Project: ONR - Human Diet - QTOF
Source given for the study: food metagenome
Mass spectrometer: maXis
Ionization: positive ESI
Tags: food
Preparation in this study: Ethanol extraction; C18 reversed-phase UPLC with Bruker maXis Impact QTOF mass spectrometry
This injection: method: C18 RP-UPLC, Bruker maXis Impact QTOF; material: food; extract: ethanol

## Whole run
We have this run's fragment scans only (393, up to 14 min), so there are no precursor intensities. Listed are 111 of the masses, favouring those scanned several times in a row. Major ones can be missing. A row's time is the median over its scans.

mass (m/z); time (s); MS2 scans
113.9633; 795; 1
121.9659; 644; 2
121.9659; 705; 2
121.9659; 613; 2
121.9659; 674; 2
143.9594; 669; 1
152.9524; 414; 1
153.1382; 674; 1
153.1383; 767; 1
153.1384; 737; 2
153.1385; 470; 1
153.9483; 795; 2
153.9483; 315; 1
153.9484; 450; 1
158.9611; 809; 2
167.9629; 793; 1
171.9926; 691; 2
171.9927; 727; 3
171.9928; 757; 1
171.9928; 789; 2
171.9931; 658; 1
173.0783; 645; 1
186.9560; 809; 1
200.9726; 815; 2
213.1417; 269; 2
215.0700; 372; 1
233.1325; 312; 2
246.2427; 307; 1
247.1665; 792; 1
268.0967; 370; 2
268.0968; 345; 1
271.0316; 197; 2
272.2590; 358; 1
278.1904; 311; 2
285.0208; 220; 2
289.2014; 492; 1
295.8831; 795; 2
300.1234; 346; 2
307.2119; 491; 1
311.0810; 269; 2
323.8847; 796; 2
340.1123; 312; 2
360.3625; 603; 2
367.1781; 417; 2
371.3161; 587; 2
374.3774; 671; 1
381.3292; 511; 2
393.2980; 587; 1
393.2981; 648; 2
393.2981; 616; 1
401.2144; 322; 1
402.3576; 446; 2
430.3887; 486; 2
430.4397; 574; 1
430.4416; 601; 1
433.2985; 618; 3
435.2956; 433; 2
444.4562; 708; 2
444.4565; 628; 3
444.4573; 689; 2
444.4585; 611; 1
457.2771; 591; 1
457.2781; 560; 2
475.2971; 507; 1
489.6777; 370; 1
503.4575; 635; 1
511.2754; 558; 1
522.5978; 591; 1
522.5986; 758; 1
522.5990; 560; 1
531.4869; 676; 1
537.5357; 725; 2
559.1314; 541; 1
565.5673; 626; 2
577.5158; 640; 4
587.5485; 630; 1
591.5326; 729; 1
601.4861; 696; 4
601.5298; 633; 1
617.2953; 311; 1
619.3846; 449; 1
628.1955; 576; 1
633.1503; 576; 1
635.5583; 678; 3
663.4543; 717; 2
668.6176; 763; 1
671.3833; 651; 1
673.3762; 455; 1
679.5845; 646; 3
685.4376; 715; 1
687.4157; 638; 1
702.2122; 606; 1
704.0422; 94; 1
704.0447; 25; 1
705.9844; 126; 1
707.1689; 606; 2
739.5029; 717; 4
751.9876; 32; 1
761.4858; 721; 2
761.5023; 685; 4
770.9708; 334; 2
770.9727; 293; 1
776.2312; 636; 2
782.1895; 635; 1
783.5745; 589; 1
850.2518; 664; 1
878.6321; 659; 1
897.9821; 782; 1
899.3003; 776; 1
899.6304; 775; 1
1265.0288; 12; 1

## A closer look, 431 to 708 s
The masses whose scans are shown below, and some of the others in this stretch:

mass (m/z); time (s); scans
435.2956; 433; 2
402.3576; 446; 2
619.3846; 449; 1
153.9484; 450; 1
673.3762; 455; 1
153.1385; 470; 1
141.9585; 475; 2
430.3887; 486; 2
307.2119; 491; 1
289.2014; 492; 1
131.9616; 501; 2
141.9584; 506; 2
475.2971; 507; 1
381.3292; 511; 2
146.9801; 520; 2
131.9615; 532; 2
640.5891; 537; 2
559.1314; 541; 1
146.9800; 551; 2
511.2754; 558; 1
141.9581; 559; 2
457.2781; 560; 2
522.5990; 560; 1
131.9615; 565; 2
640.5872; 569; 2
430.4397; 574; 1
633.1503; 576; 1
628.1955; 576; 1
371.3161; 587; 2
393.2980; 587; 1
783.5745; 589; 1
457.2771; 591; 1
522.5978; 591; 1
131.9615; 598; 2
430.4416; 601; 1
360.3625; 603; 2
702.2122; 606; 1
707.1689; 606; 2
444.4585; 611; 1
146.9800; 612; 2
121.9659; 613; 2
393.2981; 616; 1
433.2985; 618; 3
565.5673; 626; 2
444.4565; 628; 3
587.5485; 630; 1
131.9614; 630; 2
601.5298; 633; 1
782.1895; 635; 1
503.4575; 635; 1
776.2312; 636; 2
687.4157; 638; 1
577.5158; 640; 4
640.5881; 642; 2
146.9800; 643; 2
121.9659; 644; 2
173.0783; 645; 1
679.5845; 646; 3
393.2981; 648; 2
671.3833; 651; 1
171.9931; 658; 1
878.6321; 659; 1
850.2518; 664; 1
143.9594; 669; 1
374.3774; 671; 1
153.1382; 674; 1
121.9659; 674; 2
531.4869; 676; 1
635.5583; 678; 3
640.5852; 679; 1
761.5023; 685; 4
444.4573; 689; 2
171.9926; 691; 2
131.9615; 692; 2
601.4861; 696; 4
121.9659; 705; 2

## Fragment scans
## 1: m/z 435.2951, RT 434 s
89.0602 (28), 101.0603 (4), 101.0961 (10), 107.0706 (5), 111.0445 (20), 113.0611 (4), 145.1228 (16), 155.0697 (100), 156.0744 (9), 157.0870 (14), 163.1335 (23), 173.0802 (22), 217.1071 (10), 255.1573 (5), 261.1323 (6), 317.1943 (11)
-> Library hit: Bis[2-(2-butoxyethoxy)ethyl] hexandioate; C22H42O8; [M+H]+; CCCCOCCOCCOC(=O)CCCCC(=O)OCCOCCOCCCC.
Assigned peaks:
  89.0602 C4H9O2+
  101.0961 C6H13O+ (piece *CCOCCCC)
  107.0706 C4H11O3+
  111.0445 C6H7O2+
  145.1228 C8H17O2+ (piece *CCOCCOCCCC)
  155.0697 C8H11O3+
  157.0870 C8H13O3+
  163.1335 C8H19O3+ (piece *OCCOCCOCCCC)
  173.0802 C8H13O4+
  217.1071 C10H17O5+
  261.1323 C12H21O6+

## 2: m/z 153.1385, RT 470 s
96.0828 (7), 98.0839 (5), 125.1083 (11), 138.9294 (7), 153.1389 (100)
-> The ion is C9H17N2+. Class: Azepanes.
Assigned peaks:
  125.1083 C7H13N2+
  153.1389 C9H17N2+ precursor

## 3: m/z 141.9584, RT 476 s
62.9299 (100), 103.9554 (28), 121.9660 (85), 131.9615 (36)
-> Reads as inorganic or metal-containing ion.

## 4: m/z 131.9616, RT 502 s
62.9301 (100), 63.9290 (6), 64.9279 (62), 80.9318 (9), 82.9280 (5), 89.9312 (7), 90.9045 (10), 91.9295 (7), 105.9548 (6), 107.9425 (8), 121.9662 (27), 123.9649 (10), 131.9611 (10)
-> Reads as inorganic or metal-containing ion.

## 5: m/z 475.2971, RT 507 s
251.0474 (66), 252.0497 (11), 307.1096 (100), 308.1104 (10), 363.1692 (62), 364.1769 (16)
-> Ion C28H44O4P+, likely [M+H]+ of C28H43O4P; structure open.
Assigned peaks:
  251.0474 C12H12O4P+
  307.1096 C16H20O4P+

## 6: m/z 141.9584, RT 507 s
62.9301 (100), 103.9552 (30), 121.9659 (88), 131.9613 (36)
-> Reads as inorganic or metal-containing ion.

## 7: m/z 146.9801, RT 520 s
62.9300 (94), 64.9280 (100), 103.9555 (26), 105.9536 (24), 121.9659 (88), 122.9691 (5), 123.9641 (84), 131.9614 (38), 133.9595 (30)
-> Reads as inorganic or metal-containing ion.

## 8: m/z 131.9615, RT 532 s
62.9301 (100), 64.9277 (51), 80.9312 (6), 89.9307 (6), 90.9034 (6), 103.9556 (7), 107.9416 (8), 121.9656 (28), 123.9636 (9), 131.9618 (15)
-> Reads as inorganic or metal-containing ion.

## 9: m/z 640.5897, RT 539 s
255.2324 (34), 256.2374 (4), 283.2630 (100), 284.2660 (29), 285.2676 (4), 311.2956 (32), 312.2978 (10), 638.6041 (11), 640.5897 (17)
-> Ion formula probably C39H78NO5+.
Assigned peaks:
  255.2324 C16H31O2+
  283.2630 C18H35O2+
  311.2956 C20H39O2+
  640.5897 C39H78NO5+ precursor

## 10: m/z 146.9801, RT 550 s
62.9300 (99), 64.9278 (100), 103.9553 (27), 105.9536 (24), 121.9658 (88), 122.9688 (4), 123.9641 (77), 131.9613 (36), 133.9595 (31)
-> Reads as inorganic or metal-containing ion.

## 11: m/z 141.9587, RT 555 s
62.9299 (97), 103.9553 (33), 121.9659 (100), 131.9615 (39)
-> Reads as inorganic or metal-containing ion.

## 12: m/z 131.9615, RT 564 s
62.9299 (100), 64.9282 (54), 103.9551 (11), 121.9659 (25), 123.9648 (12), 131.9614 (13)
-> Reads as inorganic or metal-containing ion.

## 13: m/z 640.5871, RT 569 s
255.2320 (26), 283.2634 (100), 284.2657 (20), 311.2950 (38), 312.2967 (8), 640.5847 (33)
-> Ion formula probably C39H78NO5+.
Assigned peaks:
  255.2320 C16H31O2+
  283.2634 C18H35O2+
  311.2950 C20H39O2+
  640.5847 C39H78NO5+ precursor

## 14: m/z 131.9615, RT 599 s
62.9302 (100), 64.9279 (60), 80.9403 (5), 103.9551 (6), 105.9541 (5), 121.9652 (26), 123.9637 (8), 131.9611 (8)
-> Reads as inorganic or metal-containing ion.

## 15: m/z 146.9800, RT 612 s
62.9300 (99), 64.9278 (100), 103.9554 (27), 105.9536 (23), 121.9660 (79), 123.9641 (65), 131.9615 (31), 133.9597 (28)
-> Reads as inorganic or metal-containing ion.

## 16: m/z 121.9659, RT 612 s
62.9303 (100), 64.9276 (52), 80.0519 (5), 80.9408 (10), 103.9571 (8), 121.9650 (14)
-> Reads as inorganic or metal-containing ion.

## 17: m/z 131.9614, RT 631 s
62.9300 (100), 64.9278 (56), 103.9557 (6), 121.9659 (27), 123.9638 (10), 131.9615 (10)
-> Reads as inorganic or metal-containing ion.

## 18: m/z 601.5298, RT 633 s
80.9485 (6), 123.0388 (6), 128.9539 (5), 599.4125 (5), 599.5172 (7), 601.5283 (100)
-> Reads as inorganic or metal-containing ion.

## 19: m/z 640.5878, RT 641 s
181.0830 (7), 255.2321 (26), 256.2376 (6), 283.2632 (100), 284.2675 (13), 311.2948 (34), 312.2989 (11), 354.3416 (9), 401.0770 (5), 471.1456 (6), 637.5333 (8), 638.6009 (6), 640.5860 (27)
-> Ion formula probably C39H78NO5+.
Assigned peaks:
  255.2321 C16H31O2+
  283.2632 C18H35O2+
  311.2948 C20H39O2+
  640.5860 C39H78NO5+ precursor

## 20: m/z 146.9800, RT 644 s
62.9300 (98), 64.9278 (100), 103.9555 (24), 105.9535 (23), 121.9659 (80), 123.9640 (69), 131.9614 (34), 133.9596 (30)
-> Reads as inorganic or metal-containing ion.

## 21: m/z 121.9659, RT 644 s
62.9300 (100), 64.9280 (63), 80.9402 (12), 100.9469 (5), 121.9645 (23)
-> Reads as inorganic or metal-containing ion.

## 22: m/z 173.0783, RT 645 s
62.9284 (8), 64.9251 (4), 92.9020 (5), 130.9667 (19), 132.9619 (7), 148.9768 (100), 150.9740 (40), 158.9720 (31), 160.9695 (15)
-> Reads as inorganic or metal-containing ion.

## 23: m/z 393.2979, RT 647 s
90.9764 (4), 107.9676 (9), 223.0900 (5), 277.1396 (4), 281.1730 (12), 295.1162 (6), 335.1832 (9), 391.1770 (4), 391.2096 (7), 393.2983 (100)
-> Ion formula probably C22H42NaO4+.

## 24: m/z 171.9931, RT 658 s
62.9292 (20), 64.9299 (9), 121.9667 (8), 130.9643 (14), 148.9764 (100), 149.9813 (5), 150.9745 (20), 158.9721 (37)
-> Reads as inorganic or metal-containing ion.

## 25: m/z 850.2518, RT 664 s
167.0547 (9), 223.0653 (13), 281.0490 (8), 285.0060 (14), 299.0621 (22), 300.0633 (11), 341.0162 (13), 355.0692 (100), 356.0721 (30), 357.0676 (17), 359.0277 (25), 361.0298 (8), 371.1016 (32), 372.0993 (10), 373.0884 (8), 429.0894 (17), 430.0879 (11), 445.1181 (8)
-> Reads as siloxane background ion.

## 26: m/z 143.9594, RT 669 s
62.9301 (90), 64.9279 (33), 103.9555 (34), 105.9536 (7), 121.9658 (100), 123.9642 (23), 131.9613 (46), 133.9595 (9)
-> Reads as inorganic or metal-containing ion.

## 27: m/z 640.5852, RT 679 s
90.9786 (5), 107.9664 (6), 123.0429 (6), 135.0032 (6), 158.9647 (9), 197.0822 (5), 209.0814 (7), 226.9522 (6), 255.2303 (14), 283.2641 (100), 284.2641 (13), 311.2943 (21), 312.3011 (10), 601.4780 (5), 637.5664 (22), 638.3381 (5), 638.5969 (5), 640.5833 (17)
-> Ion formula probably C39H78NO5+.
Assigned peaks:
  283.2641 C18H35O2+
  311.2943 C20H39O2+
  640.5833 C39H78NO5+ precursor

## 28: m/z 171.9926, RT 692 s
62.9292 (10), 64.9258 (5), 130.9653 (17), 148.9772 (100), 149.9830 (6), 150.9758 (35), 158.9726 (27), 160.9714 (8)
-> Reads as inorganic or metal-containing ion.

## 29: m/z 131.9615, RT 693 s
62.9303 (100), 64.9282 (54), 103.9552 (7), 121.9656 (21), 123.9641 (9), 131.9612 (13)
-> Reads as inorganic or metal-containing ion.

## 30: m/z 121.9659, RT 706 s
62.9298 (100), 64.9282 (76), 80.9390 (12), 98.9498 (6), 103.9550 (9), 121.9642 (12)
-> Reads as inorganic or metal-containing ion.

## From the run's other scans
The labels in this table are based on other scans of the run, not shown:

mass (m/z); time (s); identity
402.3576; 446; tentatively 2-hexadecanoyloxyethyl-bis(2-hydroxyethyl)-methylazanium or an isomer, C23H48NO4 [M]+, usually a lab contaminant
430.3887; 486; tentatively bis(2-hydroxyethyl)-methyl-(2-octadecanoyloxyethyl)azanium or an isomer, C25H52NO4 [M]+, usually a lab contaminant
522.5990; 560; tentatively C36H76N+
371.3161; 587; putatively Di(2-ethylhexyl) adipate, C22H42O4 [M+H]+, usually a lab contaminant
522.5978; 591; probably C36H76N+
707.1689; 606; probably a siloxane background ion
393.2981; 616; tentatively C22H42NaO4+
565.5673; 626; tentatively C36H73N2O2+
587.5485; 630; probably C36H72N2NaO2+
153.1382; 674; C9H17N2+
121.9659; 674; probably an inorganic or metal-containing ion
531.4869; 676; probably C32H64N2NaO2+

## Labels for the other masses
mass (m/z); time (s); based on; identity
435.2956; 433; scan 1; putatively Bis[2-(2-butoxyethoxy)ethyl] hexandioate, C22H42O8 [M+H]+, usually a lab contaminant
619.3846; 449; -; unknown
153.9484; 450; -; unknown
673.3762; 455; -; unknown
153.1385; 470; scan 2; C9H17N2+
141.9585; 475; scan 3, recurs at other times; probably an inorganic or metal-containing ion (perhaps background, or a peak's tail)
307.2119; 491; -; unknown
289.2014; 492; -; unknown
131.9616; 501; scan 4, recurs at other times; probably an inorganic or metal-containing ion (perhaps background, or a peak's tail)
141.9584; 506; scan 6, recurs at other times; probably an inorganic or metal-containing ion (perhaps background, or a peak's tail)
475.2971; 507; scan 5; probably C28H43O4P [M+H]+
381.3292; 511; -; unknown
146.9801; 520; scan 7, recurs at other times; probably an inorganic or metal-containing ion (perhaps background, or a peak's tail)
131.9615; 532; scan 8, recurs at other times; probably an inorganic or metal-containing ion (perhaps background, or a peak's tail)
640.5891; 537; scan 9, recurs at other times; tentatively C39H78NO5+ (perhaps background, or a peak's tail)
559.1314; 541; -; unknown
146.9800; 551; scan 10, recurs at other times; probably an inorganic or metal-containing ion (perhaps background, or a peak's tail)
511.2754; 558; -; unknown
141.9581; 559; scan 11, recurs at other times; probably an inorganic or metal-containing ion (perhaps background, or a peak's tail)
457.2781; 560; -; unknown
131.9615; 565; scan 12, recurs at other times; probably an inorganic or metal-containing ion (perhaps background, or a peak's tail)
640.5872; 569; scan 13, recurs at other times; tentatively C39H78NO5+ (perhaps background, or a peak's tail)
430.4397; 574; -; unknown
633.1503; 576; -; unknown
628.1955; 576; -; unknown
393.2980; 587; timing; probably [M+Na]+ of the molecule that gives 371.3161 (putatively Di(2-ethylhexyl) adipate), usually a lab contaminant
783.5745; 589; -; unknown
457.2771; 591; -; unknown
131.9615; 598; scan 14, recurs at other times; probably an inorganic or metal-containing ion (perhaps background, or a peak's tail)
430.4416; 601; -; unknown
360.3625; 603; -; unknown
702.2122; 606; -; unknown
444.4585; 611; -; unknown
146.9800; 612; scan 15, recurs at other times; probably an inorganic or metal-containing ion (perhaps background, or a peak's tail)
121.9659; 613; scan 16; probably an inorganic or metal-containing ion
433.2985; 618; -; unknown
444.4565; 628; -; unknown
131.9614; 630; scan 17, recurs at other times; probably an inorganic or metal-containing ion (perhaps background, or a peak's tail)
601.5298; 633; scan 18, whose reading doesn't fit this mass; unknown
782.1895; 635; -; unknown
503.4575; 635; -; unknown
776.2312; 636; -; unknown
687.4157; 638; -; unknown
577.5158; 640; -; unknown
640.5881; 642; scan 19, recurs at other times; tentatively C39H78NO5+ (perhaps background, or a peak's tail)
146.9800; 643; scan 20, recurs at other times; probably an inorganic or metal-containing ion (perhaps background, or a peak's tail)
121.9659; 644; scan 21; probably an inorganic or metal-containing ion
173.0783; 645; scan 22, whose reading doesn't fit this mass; unknown
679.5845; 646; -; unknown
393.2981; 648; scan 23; tentatively C22H42NaO4+
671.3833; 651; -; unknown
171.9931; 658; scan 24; probably an inorganic or metal-containing ion
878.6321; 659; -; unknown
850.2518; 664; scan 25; probably a siloxane background ion
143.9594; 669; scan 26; probably an inorganic or metal-containing ion
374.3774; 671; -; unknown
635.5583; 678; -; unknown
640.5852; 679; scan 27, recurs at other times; tentatively C39H78NO5+ (perhaps background, or a peak's tail)
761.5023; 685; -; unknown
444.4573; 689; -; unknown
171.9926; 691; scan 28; probably an inorganic or metal-containing ion
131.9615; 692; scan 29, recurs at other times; probably an inorganic or metal-containing ion (perhaps background, or a peak's tail)
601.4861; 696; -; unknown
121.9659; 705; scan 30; probably an inorganic or metal-containing ion

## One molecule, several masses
- At 587 s, 2 masses probably come from one molecule, putatively Di(2-ethylhexyl) adipate (C22H42O4), usually a lab contaminant: 371.3161 [M+H]+ and 393.2980 [M+Na]+.